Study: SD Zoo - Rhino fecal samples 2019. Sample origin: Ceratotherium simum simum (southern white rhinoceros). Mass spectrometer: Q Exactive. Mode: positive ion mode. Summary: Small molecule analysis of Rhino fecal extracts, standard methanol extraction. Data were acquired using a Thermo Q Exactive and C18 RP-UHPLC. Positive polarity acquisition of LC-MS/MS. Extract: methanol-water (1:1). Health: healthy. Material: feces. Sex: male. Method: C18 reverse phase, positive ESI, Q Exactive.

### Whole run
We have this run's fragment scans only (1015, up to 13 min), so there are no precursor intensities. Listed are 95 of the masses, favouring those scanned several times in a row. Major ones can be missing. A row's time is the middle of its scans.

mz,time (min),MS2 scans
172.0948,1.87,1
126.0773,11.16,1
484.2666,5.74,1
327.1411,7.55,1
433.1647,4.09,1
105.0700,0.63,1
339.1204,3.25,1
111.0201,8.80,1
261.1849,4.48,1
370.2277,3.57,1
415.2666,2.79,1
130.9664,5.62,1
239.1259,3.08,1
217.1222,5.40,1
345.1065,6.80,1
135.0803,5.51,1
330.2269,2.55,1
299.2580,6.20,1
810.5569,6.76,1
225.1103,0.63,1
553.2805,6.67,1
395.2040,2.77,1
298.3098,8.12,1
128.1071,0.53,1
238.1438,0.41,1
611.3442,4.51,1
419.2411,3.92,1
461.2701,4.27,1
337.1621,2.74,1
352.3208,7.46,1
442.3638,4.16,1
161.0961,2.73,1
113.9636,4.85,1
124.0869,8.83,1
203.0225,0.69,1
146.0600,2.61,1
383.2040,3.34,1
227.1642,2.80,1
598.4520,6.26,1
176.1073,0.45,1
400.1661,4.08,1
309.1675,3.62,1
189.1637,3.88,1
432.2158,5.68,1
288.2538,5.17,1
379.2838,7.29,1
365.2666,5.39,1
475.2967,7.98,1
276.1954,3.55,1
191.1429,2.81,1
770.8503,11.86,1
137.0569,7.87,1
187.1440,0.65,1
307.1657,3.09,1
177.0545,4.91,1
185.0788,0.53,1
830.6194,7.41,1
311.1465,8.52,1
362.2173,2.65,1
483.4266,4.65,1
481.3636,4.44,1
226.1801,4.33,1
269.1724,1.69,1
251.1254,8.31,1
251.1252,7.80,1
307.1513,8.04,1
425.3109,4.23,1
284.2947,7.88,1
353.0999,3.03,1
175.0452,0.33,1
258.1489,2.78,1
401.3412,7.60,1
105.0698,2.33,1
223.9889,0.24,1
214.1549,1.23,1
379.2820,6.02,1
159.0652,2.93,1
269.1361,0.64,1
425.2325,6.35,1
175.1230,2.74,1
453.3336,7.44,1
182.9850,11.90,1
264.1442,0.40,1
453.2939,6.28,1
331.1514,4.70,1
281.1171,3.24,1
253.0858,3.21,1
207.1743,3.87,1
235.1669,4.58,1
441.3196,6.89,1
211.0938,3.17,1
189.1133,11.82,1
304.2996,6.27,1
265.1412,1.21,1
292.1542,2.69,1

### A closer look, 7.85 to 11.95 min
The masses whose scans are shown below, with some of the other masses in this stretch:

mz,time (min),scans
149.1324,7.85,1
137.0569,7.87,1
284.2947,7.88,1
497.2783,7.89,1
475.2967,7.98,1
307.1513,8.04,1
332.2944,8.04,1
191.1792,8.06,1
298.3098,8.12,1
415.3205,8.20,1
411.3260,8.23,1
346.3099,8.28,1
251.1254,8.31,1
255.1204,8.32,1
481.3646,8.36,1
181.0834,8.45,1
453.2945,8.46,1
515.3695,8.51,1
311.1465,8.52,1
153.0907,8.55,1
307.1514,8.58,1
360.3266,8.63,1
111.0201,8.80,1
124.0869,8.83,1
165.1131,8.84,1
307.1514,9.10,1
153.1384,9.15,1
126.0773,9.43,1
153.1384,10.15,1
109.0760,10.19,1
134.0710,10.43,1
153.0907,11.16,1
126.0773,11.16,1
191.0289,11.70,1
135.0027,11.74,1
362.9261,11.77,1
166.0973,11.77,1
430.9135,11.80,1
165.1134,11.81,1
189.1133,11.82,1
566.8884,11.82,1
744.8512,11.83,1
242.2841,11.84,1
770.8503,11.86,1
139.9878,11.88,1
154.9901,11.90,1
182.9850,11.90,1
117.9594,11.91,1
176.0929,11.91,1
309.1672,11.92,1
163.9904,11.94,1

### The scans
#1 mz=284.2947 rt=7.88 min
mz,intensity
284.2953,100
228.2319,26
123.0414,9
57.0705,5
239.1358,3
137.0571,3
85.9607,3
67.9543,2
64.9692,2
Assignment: Ion C18H38NO+, likely [M+H]+ of C18H37NO; structure open.
Peaks:
  m/z 57.0705 C4H9+
  m/z 228.2319 C14H30NO+ (C4H8 lost)
  m/z 284.2953 C18H38NO+ precursor

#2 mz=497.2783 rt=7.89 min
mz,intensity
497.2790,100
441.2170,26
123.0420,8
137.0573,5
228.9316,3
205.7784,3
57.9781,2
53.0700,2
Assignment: [M+Na]+ of C28H43O4P; best candidate, uncertain: bis(2,4-ditert-butylphenyl) hydrogen phosphate, CC(C)(C)c1ccc(OP(=O)(O)Oc2ccc(C(C)(C)C)cc2C(C)(C)C)c(C(C)(C)C)c1. Likely class: Organic phosphoric acids and derivatives. Another ion of the same compound would help confirm this.
Peaks:
  m/z 441.2170 C24H35NaO4P+ (C4H8 lost)
  m/z 497.2790 C28H43NaO4P+ precursor

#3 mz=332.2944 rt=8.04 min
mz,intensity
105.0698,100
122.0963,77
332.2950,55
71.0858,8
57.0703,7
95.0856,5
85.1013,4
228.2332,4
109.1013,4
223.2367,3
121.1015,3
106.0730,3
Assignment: Ion C22H38NO+, likely [M+H]+ of C22H37NO; structure open. Likely class: Fatty Acyls.
Peaks:
  m/z 57.0703 C4H9+
  m/z 71.0858 C5H11+
  m/z 85.1013 C6H13+
  m/z 95.0856 C7H11+
  m/z 105.0698 C8H9+
  m/z 122.0963 C8H12N+
  m/z 332.2950 C22H38NO+ precursor

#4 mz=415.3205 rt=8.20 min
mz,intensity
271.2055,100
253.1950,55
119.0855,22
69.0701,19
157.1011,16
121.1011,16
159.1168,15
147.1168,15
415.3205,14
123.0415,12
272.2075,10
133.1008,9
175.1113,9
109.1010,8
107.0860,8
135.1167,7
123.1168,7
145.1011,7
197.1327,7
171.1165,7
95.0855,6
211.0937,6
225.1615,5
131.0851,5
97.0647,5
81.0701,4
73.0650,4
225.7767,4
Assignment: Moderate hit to diosgenin, CC1CCC2(OC1)OC1CC3C4CC=C5CC(O)CCC5(C)C4CCC3(C)C1C2C; C27H42O3 as [M+H]+. The formula is firmer than the structure.
Peaks:
  m/z 69.0701 C5H9+
  m/z 95.0855 C7H11+
  m/z 107.0860 C8H11+
  m/z 109.1010 C8H13+
  m/z 121.1011 C9H13+
  m/z 133.1008 C10H13+
  m/z 145.1011 C11H13+
  m/z 147.1168 C11H15+
  m/z 157.1011 C12H13+
  m/z 159.1168 C12H15+
  m/z 171.1165 C13H15+
  m/z 175.1113 C12H15O+
  m/z 197.1327 C15H17+
  m/z 253.1950 C19H25+
  m/z 271.2055 C19H27O+
  m/z 415.3205 C27H43O3+ precursor

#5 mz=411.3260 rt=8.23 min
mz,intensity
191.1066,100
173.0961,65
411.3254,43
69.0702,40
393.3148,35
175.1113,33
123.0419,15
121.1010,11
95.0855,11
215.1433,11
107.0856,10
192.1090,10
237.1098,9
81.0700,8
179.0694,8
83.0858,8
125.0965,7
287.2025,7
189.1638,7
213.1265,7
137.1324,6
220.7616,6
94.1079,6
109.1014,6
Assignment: The ion is C28H43O2+. Likely class: Steroids and steroid derivatives.
Peaks:
  m/z 69.0702 C5H9+
  m/z 81.0700 C6H9+
  m/z 83.0858 C6H11+
  m/z 95.0855 C7H11+
  m/z 107.0856 C8H11+
  m/z 109.1014 C8H13+
  m/z 121.1010 C9H13+
  m/z 125.0965 C8H13O+
  m/z 137.1324 C10H17+
  m/z 173.0961 C12H13O+
  m/z 175.1113 C12H15O+
  m/z 189.1638 C14H21+
  m/z 191.1066 C12H15O2+
  m/z 213.1265 C15H17O+
  m/z 215.1433 C15H19O+
  m/z 393.3148 C28H41O+ (H2O lost)
  m/z 411.3254 C28H43O2+ precursor

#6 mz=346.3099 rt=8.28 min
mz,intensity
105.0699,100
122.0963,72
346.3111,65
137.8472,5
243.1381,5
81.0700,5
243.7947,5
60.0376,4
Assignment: Ion C23H40NO+, likely [M+H]+ of C23H39NO; structure open. Likely class: Fatty Acyls.
Peaks:
  m/z 81.0700 C6H9+
  m/z 105.0699 C8H9+
  m/z 122.0963 C8H12N+
  m/z 346.3111 C23H40NO+ precursor
Possible structures for C23H39NO [M+H]+ (probability):
  N-(2-phenylethyl)pentadecanamide, CCCCCCCCCCCCCCC(=O)NCCc1ccccc1 (5%)
  none of these (95%)

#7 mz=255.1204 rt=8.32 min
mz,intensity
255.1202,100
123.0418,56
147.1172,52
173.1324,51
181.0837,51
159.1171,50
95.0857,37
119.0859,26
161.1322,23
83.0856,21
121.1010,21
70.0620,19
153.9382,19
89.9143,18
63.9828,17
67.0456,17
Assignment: Best ion formula, uncertain: C11H20NaO5+. Another ion of the same compound would help confirm this.

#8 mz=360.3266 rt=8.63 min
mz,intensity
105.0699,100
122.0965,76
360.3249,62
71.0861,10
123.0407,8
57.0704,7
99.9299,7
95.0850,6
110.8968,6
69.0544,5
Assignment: Ion C24H42NO+, likely [M+H]+ of C24H41NO; structure open.
Peaks:
  m/z 57.0704 C4H9+
  m/z 71.0861 C5H11+
  m/z 95.0850 C7H11+
  m/z 105.0699 C8H9+
  m/z 122.0965 C8H12N+
  m/z 360.3249 C24H42NO+ precursor

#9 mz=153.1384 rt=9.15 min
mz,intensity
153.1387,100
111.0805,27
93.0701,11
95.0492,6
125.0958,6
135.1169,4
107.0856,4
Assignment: Best ion formula, uncertain: C9H17N2+. This spectrum alone may not be enough to confirm it.

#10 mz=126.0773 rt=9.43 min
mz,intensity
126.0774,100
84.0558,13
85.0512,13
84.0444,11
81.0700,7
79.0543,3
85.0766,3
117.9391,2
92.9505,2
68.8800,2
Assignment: The ion is C4H8N5+.

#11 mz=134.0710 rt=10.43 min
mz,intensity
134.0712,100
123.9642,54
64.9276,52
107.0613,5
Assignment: The ion is C7H8N3+.

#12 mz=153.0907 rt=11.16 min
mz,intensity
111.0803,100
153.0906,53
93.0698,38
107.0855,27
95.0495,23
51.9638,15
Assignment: The ion is C9H13O2+.
Peaks:
  m/z 93.0698 C7H9+ (C2H4O2 lost)
  m/z 95.0495 C6H7O+ (C3H6O lost)
  m/z 107.0855 C8H11+ (CH2O2 lost)
  m/z 111.0803 C7H11O+ (C2H2O lost)
  m/z 153.0906 C9H13O2+ precursor
Possible structures for C9H12O2 [M+H]+ (probability):
  8-oxonona-2,6-dienal, CC(=O)C=CCCC=CC=O (4%)
  nona-5,7-diene-2,4-dione, CC=CC=CC(=O)CC(C)=O (4%)
  2-Propenyl 2,4-hexadienoate, C=CCOC(=O)C=CC=CC (3%)
  none of these (89%)

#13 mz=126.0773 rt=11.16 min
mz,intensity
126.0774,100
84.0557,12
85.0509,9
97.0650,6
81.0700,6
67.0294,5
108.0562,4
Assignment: The ion is C4H8N5+.
Peaks:
  m/z 67.0294 C3H3N2+ (CH5N3 lost)
  m/z 84.0557 C3H6N3+ (CH2N2 lost)
  m/z 126.0774 C4H8N5+ precursor

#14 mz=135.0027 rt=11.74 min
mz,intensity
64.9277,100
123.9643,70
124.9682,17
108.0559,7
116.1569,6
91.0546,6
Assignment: Formula: undetermined. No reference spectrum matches.

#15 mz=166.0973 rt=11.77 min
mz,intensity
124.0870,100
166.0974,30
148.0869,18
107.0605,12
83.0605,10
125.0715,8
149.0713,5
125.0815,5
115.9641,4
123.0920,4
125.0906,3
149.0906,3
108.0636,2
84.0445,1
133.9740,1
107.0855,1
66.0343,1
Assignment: Ion C8H12N3O+, likely [M+H]+ of C8H11N3O; structure open.
Peaks:
  m/z 83.0605 C4H7N2+ (C4H5NO lost)
  m/z 107.0605 C6H7N2+ (C2H5NO lost)
  m/z 124.0870 C6H10N3+ (C2H2O lost)
  m/z 125.0715 C6H9N2O+ (C2H3N lost)
  m/z 148.0869 C8H10N3+ (H2O lost)
  m/z 149.0713 C8H9N2O+ (NH3 lost)
  m/z 166.0974 C8H12N3O+ precursor

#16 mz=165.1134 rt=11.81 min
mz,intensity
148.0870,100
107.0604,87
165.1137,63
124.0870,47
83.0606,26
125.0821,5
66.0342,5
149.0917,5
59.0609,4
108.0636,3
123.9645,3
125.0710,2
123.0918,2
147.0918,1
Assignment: The ion is C8H13N4+.
Peaks:
  m/z 59.0609 C2H7N2+
  m/z 66.0342 C4H4N+ (C4H9N3 lost)
  m/z 83.0606 C4H7N2+ (C4H6N2 lost)
  m/z 107.0604 C6H7N2+ (C2H6N2 lost)
  m/z 124.0870 C6H10N3+ (C2H3N lost)
  m/z 125.0821 C5H9N4+ (C3H4 lost)
  m/z 148.0870 C8H10N3+ (NH3 lost)
  m/z 165.1137 C8H13N4+ precursor

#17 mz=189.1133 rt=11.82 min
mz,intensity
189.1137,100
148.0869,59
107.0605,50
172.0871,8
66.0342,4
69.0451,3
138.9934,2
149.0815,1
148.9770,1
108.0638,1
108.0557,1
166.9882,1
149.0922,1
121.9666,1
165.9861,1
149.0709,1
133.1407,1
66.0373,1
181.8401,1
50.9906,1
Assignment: The ion is C10H13N4+.
Peaks:
  m/z 66.0342 C4H4N+
  m/z 69.0451 C3H5N2+
  m/z 107.0605 C6H7N2+ (C4H6N2 lost)
  m/z 148.0869 C8H10N3+ (C2H3N lost)
  m/z 172.0871 C10H10N3+ (NH3 lost)
  m/z 189.1137 C10H13N4+ precursor

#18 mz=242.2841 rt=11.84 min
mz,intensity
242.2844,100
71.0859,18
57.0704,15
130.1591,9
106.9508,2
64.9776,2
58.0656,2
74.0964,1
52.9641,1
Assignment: The ion is C16H36N+.
Peaks:
  m/z 57.0704 C4H9+
  m/z 58.0656 C3H8N+
  m/z 71.0859 C5H11+
  m/z 74.0964 C4H12N+
  m/z 130.1591 C8H20N+
  m/z 242.2844 C16H36N+ precursor

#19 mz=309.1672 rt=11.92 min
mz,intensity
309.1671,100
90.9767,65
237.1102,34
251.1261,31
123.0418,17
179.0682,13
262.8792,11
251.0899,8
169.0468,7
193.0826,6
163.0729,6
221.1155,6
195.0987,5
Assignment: Best ion formula, uncertain: C15H26NaO5+.
Peaks:
  m/z 123.0418 C5H8NaO2+
  m/z 163.0729 C8H12NaO2+
  m/z 169.0468 C6H10NaO4+
  m/z 179.0682 C8H12NaO3+
  m/z 193.0826 C9H14NaO3+
  m/z 195.0987 C9H16NaO3+
  m/z 221.1155 C11H18NaO3+ (C4H8O2 lost)
  m/z 237.1102 C11H18NaO4+ (C4H8O lost)
  m/z 251.0899 C11H16NaO5+ (C4H10 lost)
  m/z 251.1261 C12H20NaO4+ (C3H6O lost)
  m/z 309.1671 C15H26NaO5+ precursor

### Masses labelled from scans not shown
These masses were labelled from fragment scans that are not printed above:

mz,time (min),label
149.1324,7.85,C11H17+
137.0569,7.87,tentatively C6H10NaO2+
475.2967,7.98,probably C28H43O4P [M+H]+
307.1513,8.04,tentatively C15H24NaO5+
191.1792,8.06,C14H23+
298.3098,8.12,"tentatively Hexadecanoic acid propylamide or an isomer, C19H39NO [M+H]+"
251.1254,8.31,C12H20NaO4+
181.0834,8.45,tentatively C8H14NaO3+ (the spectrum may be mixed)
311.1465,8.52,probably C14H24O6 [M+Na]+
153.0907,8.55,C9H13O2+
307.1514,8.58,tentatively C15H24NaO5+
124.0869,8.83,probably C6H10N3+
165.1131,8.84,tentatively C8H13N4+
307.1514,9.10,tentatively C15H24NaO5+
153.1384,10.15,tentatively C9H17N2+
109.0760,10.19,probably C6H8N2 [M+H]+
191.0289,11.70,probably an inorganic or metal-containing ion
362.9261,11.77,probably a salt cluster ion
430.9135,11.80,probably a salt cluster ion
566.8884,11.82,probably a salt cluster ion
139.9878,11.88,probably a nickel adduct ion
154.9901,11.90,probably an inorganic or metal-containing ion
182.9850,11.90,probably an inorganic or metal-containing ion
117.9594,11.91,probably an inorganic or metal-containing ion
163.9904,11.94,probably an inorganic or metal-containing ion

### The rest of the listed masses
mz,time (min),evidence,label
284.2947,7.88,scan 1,probably C18H37NO [M+H]+
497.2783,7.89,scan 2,"tentatively bis(2,4-ditert-butylphenyl) hydrogen phosphate, C28H43O4P [M+Na]+, usually a lab contaminant"
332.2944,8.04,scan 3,probably C22H37NO [M+H]+
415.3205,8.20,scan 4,"tentatively diosgenin or an isomer, C27H42O3 [M+H]+"
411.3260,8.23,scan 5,C28H43O2+
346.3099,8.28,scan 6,probably C23H39NO [M+H]+
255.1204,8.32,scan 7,tentatively C11H20NaO5+
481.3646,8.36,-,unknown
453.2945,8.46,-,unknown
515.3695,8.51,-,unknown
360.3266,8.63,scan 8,probably C24H41NO [M+H]+
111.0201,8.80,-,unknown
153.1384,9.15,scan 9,tentatively C9H17N2+
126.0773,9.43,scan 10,probably C4H8N5+
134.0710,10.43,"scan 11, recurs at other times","probably C7H8N3+ (perhaps background, or a peak's tail)"
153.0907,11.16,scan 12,C9H13O2+
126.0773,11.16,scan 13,C4H8N5+
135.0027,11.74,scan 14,unknown
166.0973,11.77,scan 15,probably C8H11N3O [M+H]+
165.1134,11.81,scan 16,C8H13N4+
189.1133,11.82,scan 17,C10H13N4+
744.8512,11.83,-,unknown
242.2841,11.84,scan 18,C16H36N+
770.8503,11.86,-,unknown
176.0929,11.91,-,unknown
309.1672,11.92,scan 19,tentatively C15H26NaO5+